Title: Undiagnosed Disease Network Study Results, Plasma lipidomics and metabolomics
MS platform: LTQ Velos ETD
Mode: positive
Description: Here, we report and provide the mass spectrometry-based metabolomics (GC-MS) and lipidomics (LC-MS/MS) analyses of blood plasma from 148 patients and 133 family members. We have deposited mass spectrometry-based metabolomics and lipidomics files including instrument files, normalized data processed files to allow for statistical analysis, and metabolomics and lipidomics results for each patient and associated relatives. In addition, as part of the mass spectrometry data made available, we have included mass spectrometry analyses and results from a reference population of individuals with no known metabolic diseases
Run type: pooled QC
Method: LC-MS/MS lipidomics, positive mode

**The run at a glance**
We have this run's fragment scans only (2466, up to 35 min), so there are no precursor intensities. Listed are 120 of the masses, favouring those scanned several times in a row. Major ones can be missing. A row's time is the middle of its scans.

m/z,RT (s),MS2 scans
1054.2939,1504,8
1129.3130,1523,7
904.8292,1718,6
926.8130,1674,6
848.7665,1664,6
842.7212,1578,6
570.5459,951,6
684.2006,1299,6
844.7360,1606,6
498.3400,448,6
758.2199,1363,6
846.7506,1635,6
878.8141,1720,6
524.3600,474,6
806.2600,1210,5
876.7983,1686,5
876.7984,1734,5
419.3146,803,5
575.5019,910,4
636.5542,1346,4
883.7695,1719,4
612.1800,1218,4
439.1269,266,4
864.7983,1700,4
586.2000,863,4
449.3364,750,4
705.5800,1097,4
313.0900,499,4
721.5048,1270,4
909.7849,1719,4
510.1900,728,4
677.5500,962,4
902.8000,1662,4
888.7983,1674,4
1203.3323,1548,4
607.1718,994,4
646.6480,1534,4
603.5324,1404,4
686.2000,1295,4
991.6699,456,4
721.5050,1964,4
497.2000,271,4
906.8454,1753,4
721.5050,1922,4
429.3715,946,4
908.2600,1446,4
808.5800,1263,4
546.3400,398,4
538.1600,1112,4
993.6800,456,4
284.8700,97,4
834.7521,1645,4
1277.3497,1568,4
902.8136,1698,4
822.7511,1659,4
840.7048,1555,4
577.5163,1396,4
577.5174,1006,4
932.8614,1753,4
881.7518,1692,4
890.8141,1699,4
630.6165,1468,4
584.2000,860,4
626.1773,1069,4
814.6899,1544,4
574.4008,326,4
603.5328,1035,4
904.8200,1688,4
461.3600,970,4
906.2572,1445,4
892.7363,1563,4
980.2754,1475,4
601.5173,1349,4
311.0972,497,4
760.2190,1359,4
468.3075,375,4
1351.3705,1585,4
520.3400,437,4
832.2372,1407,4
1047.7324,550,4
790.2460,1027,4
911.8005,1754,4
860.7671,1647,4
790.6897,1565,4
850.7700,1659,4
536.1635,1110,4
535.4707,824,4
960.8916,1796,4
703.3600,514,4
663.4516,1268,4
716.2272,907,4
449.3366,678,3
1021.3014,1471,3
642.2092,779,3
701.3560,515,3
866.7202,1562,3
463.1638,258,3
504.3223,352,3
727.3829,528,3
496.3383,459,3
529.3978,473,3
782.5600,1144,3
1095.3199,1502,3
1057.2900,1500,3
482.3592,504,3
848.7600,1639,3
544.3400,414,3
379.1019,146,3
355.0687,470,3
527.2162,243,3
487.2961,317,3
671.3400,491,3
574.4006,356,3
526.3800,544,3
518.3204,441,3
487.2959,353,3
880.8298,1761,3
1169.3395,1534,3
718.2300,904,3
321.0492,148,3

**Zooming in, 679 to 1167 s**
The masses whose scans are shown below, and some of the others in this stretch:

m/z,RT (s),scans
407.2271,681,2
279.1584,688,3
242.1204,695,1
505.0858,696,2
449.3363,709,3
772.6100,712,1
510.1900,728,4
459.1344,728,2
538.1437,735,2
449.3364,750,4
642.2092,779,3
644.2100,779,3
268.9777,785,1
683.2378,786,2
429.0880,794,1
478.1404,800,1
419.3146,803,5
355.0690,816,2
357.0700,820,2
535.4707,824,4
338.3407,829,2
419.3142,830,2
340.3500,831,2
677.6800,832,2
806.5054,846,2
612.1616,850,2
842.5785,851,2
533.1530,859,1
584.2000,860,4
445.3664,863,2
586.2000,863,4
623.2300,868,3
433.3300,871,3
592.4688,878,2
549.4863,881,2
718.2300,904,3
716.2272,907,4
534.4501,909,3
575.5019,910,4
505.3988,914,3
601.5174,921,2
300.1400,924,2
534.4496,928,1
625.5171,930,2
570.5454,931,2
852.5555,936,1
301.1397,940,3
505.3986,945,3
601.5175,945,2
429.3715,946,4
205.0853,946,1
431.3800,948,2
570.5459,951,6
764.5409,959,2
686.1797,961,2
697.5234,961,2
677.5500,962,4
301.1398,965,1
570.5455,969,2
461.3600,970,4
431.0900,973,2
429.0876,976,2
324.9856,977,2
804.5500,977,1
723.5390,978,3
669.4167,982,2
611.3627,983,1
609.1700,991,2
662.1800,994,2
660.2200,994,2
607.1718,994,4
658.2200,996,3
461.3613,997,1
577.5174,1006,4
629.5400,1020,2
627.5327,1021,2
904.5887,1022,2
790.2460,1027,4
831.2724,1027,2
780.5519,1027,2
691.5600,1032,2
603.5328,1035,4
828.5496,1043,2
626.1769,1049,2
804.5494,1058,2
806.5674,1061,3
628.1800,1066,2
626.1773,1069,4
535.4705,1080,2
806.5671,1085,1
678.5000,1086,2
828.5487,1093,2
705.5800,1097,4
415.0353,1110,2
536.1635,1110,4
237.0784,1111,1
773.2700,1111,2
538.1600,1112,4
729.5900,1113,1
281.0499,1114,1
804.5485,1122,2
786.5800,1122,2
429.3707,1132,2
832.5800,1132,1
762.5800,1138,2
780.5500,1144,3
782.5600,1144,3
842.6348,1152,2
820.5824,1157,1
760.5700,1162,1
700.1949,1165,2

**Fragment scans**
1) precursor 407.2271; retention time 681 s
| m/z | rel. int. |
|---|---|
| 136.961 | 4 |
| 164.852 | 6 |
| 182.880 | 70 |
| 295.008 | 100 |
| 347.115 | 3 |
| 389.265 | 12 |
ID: Tentative composition C20H39O4S2+. A better scan would help confirm this. Much of the strong signal is not assigned to this ion.

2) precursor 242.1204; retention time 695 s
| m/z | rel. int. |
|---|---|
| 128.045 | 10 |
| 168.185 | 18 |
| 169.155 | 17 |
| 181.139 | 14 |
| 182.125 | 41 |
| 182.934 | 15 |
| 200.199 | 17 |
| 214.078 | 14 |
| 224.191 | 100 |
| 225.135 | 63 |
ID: Tentative composition C12H20NO2S+. A better scan would help confirm this. Much of the strong signal is not assigned to this ion.

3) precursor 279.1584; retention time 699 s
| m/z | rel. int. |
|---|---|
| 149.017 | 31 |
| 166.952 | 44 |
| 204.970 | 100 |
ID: The ion is C16H23O4+. A better scan would help confirm this. Much of the strong signal is not assigned to this ion.

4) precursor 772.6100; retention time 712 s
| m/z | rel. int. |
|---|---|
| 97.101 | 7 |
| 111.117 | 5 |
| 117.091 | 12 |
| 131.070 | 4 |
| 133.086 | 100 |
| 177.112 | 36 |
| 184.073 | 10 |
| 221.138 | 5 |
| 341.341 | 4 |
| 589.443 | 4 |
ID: Tentatively CCCCCCCCCCCCCCCCCCOCCOCCOCCOCCOCCOCCOCCOCCOCCOCCOCCO or a related isomer (C40H82O12, [M+NH4]+). Likely class: Organooxygen compounds.
Fragment ions: 221.138 C10H21O5+ | 177.112 C8H17O4+ | 133.086 C6H13O3+ | 131.070 C6H11O3+ | 117.091 C6H13O2+ | 111.117 C8H15+ | 97.101 C7H13+

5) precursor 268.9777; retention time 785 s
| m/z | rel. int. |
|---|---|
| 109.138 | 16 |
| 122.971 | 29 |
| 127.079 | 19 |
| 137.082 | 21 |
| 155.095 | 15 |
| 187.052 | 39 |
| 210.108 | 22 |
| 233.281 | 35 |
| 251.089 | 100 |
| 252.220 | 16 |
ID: Reads as inorganic or metal-containing ion. A better scan would help confirm this.

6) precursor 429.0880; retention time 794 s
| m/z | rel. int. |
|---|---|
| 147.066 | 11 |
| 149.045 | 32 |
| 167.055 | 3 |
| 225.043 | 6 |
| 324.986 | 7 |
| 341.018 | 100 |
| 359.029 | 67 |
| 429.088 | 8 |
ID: Reads as siloxane background ion.

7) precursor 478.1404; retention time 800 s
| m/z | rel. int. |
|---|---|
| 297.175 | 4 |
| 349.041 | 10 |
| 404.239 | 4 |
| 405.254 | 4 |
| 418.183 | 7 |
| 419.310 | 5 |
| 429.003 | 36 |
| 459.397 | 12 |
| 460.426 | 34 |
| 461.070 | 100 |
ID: Reads as siloxane background ion. A better scan would help confirm this.

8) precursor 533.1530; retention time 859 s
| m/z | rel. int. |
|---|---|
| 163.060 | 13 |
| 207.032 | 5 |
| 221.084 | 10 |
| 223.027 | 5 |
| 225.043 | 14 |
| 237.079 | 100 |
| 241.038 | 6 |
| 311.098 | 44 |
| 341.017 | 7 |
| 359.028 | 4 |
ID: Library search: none. Tentative formulas, best first: C20H29N4O11S+, score 0.29.

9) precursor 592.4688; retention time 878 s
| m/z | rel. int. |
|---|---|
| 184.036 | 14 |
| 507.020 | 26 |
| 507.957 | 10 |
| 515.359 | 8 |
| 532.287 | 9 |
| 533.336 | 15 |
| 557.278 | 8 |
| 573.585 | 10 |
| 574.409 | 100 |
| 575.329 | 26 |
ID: The ion is C32H67NO6P+. A better scan would help confirm this. Much of the strong signal is not assigned to this ion.

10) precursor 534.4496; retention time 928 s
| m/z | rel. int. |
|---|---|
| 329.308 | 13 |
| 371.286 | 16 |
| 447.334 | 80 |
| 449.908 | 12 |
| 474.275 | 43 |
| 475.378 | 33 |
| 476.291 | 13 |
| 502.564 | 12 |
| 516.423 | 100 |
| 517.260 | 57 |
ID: Tentative composition C33H60NO4+. Much of the strong signal is not assigned to this ion.

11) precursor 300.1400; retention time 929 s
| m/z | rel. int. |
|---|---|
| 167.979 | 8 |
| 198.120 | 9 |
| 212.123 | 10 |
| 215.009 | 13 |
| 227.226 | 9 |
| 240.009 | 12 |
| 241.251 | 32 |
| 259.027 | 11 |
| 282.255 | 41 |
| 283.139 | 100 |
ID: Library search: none. Formula: undetermined.

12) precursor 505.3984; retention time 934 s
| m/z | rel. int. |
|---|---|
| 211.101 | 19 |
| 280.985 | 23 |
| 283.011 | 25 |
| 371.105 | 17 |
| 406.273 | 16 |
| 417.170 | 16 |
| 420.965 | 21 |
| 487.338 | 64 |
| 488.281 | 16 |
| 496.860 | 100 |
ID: Tentative composition C30H53N2O4+. A better scan would help confirm this. Much of the strong signal is not assigned to this ion.

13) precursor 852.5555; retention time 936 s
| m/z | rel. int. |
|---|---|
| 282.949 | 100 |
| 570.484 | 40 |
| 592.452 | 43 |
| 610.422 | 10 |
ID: A weak lead: PI 34:2, C43H79O13P, [M+NH4]+. Another ion of the same compound would help confirm this.
Fragment ions: 282.949 C6H4O11P+

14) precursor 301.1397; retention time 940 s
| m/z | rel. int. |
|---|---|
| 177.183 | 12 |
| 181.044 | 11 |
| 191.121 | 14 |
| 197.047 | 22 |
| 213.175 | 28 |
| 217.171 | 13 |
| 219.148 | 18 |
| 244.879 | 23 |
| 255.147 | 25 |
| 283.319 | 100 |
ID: Tentative composition C16H22NaO4+. A better scan would help confirm this.

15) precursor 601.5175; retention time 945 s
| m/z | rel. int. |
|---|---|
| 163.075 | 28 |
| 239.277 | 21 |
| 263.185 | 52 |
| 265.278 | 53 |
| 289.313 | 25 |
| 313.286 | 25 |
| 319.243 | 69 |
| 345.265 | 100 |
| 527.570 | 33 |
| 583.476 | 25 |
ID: Tentative composition C39H69O4+. Much of the strong signal is not assigned to this ion.

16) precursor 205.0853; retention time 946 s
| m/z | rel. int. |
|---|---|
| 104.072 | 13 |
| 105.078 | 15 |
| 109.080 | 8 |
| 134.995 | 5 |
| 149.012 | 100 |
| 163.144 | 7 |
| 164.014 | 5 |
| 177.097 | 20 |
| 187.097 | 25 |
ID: Tentative composition C12H13O3+. A better scan would help confirm this. Much of the strong signal is not assigned to this ion.

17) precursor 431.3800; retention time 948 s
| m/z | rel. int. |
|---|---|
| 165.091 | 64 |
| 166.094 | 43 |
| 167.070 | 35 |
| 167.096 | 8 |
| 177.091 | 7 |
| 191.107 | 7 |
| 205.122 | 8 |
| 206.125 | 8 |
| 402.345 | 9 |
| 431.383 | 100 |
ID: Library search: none. Formula: undetermined.

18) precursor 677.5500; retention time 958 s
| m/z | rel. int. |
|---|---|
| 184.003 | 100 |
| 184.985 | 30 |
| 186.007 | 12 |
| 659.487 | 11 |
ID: Reads as inorganic or metal-containing ion. A better scan would help confirm this.

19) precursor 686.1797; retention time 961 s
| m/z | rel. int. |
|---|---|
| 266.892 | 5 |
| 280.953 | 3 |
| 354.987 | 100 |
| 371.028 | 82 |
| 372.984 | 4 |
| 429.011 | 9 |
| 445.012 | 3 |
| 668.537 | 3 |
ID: Reads as siloxane background ion. A better scan would help confirm this.

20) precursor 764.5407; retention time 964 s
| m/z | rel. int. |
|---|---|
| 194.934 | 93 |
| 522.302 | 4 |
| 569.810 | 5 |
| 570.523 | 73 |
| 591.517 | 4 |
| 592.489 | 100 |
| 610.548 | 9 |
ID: Tentative composition C40H79NO10P+. A better scan would help confirm this.

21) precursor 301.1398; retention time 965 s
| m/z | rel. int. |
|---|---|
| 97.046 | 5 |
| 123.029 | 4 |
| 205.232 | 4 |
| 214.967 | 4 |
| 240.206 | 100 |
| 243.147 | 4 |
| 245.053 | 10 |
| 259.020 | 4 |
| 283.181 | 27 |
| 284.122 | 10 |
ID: The ion is C16H22NaO4+. Another ion of the same compound would help confirm this.

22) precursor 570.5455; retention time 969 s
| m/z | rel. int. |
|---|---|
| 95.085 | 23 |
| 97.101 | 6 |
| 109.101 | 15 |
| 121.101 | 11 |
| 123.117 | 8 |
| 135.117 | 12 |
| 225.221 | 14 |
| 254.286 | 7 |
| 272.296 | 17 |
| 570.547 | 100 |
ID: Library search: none. Formula: undetermined. By mass alone: 135.117 C10H15+, 123.117 C9H15+, 121.101 C9H13+, 109.101 C8H13+, 97.101 C7H13+, 95.085 C7H11+.

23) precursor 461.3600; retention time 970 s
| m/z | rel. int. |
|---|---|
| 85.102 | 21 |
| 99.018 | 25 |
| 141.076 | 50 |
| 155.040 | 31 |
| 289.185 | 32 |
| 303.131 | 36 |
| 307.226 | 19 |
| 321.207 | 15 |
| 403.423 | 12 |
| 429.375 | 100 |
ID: Tentative composition C29H49O4+. A better scan would help confirm this. Much of the strong signal is not assigned to this ion.

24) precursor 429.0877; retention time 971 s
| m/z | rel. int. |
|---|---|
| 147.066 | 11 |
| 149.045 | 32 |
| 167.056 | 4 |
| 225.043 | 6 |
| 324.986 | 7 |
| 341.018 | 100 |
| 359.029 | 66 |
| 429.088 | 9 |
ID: Reads as siloxane background ion.

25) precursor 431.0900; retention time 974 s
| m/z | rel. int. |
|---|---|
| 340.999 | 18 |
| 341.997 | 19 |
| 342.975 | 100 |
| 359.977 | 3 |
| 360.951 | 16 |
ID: Reads as inorganic or metal-containing ion. A better scan would help confirm this.

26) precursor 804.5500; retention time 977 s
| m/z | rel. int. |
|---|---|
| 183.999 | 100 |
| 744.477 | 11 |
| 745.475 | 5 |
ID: Tentative composition C46H79NO8P+. A better scan would help confirm this.

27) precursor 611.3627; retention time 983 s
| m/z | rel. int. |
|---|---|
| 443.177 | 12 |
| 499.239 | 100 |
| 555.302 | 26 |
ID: Tentative composition C40H52O3P+.
Ranked candidates for C40H51O3P [M+H]+: CC(C)(C)c1ccc(OP(Oc2ccc(-c3ccccc3)cc2)Oc2ccc(C(C)(C)C)cc2C(C)(C)C)c(C(C)(C)C)c1 (in silico): 10% | not listed: 90%
Fragment ions: 555.302 C36H44O3P+ (C4H8 lost) | 499.239 C32H36O3P+ (C8H16 lost) | 443.177 C28H28O3P+ (C12H24 lost)

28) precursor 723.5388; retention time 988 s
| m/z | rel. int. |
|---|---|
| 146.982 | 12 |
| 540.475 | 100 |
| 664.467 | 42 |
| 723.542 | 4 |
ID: A weak lead: SM 34:2;O2, C39H77N2O6P, [M+Na]+.
Fragment ions: 723.542 C39H77N2NaO6P+ precursor | 664.467 C36H68NNaO6P+ (C3H9N lost) | 146.982 C2H5NaO4P+

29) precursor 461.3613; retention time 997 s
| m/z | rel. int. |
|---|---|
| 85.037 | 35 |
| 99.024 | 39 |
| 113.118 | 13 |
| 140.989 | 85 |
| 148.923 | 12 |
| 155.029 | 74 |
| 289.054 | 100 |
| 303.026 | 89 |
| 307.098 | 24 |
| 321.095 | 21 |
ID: The ion is C29H49O4+. A better scan would help confirm this. Much of the strong signal is not assigned to this ion.

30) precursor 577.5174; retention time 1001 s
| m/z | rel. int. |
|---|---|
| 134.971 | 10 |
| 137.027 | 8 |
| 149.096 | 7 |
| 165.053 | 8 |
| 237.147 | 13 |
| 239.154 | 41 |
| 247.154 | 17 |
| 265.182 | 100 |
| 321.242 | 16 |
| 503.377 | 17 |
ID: The ion is C37H69O4+. A better scan would help confirm this.

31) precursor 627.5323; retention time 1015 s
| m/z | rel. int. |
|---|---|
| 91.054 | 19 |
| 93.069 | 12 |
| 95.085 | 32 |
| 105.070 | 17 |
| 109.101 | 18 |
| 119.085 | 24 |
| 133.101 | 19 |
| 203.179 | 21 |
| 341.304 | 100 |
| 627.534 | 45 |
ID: Tentative composition C41H71O4+.
Fragment ions: 627.534 C41H71O4+ precursor | 341.304 C21H41O3+ | 203.179 C15H23+ | 133.101 C10H13+ | 119.085 C9H11+ | 109.101 C8H13+ | 105.070 C8H9+ | 95.085 C7H11+ | 93.069 C7H9+ | 91.054 C7H7+

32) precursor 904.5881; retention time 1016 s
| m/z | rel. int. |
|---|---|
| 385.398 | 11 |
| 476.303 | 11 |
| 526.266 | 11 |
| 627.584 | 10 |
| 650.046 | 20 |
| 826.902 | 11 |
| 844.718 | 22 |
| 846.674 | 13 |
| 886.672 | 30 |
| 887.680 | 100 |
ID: Tentative composition C47H87NO13P+. Much of the strong signal is not assigned to this ion.

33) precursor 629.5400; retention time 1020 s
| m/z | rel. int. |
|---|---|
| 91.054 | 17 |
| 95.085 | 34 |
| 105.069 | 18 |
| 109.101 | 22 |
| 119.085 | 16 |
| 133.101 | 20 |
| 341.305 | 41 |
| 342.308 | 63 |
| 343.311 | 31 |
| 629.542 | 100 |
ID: Tentative composition C41H71O4+. The selected precursor is its M+2 isotope peak.

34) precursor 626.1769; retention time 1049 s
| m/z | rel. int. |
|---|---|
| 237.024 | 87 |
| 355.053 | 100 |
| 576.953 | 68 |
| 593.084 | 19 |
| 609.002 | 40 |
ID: Reads as siloxane background ion. A better scan would help confirm this.

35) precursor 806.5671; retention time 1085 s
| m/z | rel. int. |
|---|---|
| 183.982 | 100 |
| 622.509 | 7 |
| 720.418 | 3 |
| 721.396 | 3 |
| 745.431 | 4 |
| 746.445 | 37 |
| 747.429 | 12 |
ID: The ion is C46H81NO8P+. A better scan would help confirm this. Much of the strong signal is not assigned to this ion.

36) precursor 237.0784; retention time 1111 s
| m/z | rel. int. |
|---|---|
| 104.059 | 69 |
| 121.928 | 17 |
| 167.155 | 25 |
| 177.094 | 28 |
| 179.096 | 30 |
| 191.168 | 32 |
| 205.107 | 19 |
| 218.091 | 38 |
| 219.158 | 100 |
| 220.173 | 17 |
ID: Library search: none. Formula: undetermined.

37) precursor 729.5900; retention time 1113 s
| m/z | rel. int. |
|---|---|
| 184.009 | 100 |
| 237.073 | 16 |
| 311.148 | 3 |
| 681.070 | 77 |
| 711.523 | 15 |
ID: Tentative composition C41H82N2O6P+. A better scan would help confirm this. Much of the strong signal is not assigned to this ion.

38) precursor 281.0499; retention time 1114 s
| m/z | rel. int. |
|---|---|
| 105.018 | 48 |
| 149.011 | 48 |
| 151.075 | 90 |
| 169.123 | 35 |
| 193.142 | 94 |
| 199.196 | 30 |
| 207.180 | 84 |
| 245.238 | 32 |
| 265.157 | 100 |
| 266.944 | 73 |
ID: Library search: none. Formula: undetermined. Mass differences fit C6H8O6 to 105.018. By mass alone: 105.018 C3H5O4+.

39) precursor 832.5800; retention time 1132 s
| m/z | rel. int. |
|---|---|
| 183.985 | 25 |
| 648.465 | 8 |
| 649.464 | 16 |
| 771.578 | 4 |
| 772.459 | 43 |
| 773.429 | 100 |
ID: Tentative composition C48H83NO8P+. A better scan would help confirm this. Much of the strong signal is not assigned to this ion.

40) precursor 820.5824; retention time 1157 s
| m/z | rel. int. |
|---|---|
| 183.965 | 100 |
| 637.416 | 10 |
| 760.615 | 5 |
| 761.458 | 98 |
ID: Tentative composition C47H83NO8P+.

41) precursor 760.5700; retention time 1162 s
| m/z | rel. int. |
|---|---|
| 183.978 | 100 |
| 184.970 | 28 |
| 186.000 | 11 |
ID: Tentative composition C45H78NO8+. A better scan would help confirm this. Much of the strong signal is not assigned to this ion.

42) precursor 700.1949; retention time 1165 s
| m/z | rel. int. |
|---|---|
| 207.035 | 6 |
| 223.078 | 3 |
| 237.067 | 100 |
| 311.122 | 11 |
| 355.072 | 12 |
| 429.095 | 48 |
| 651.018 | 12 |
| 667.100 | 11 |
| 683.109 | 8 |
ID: Reads as siloxane background ion. A better scan would help confirm this.

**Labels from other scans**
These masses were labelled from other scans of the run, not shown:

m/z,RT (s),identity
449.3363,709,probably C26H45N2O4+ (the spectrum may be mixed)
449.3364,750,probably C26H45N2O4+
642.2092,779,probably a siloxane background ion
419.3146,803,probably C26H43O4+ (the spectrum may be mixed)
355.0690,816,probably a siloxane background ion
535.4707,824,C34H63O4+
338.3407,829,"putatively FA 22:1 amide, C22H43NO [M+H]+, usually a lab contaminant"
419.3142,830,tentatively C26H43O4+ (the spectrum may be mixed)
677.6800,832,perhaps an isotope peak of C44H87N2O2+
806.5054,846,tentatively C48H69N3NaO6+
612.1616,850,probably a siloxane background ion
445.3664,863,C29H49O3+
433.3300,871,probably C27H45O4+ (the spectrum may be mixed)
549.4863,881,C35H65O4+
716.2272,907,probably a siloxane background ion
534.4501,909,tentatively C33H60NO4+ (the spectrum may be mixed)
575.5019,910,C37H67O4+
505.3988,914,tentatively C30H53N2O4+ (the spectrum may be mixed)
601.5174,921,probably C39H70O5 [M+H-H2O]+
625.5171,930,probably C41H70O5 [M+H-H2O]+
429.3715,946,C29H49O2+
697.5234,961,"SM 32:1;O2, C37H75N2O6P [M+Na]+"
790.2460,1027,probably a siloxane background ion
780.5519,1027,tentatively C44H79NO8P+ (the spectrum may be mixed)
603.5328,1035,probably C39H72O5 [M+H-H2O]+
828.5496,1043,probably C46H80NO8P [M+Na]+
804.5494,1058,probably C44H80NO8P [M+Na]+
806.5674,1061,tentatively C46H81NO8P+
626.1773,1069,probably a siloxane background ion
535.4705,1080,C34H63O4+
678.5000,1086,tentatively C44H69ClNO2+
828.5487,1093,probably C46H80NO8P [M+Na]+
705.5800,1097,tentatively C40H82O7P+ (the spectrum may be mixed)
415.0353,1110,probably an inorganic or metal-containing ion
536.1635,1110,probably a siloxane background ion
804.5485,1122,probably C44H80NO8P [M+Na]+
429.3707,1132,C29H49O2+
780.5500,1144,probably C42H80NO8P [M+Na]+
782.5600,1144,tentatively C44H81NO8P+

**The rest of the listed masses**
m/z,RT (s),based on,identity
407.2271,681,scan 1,tentatively C20H39O4S2+ (the spectrum may be mixed)
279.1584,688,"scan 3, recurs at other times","probably C16H23O4+ (the spectrum may be mixed) (perhaps background, or a peak's tail)"
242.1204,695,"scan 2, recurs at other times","tentatively C12H20NO2S+ (the spectrum may be mixed) (perhaps background, or a peak's tail)"
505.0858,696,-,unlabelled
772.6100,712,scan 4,"tentatively CCCCCCCCCCCCCCCCCCOCCOCCOCCOCCOCCOCCOCCOCCOCCOCCOCCO or an isomer, C40H82O12 [M+NH4]+, usually a lab contaminant"
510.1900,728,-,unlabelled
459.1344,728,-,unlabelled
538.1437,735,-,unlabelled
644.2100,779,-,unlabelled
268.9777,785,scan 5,probably an inorganic or metal-containing ion
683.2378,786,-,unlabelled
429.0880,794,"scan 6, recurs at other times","probably a siloxane background ion (perhaps background, or a peak's tail)"
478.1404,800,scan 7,probably a siloxane background ion
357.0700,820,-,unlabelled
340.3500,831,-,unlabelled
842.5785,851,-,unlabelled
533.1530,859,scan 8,unlabelled
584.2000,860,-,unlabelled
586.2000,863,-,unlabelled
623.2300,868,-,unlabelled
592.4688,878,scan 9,probably C32H67NO6P+ (the spectrum may be mixed)
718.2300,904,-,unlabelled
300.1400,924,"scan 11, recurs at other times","unlabelled (perhaps background, or a peak's tail)"
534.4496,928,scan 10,tentatively C33H60NO4+ (the spectrum may be mixed)
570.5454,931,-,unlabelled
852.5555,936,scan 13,"tentatively PI 34:2, C43H79O13P [M+NH4]+"
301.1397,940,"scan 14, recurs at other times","tentatively C16H22NaO4+ (perhaps background, or a peak's tail)"
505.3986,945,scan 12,tentatively C30H53N2O4+ (the spectrum may be mixed)
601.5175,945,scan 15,tentatively C39H69O4+ (the spectrum may be mixed)
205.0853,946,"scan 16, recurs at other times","tentatively C12H13O3+ (the spectrum may be mixed) (perhaps background, or a peak's tail)"
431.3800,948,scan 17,unlabelled
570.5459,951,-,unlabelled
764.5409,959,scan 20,tentatively C40H79NO10P+
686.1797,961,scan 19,probably a siloxane background ion
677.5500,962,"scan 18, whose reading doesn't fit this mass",unlabelled
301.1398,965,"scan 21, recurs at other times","probably C16H22NaO4+ (perhaps background, or a peak's tail)"
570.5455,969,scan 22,unlabelled
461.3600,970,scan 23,tentatively C29H49O4+ (the spectrum may be mixed)
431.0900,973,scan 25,probably an inorganic or metal-containing ion
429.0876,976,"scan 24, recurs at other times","probably a siloxane background ion (perhaps background, or a peak's tail)"
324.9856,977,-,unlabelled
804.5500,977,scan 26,tentatively C46H79NO8P+
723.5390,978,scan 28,"tentatively SM 34:2;O2, C39H77N2O6P [M+Na]+"
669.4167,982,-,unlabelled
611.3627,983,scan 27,tentatively C40H52O3P+
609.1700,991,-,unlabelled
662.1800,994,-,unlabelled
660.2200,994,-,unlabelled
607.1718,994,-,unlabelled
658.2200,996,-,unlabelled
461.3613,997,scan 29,probably C29H49O4+ (the spectrum may be mixed)
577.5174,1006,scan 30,probably C37H69O4+
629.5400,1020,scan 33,perhaps an isotope peak of C41H71O4+
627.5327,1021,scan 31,tentatively C41H71O4+
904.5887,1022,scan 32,tentatively C47H87NO13P+ (the spectrum may be mixed)
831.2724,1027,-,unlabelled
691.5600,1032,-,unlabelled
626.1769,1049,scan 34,probably a siloxane background ion
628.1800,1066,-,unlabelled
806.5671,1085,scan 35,probably C46H81NO8P+ (the spectrum may be mixed)
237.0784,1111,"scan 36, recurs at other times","unlabelled (perhaps background, or a peak's tail)"
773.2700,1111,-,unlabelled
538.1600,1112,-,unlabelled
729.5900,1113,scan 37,tentatively C41H82N2O6P+ (the spectrum may be mixed)
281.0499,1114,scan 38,unlabelled
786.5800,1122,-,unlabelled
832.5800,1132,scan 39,tentatively C48H83NO8P+ (the spectrum may be mixed)
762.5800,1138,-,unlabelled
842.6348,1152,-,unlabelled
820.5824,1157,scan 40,tentatively C47H83NO8P+
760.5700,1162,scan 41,tentatively C45H78NO8+ (the spectrum may be mixed)
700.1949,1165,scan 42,probably a siloxane background ion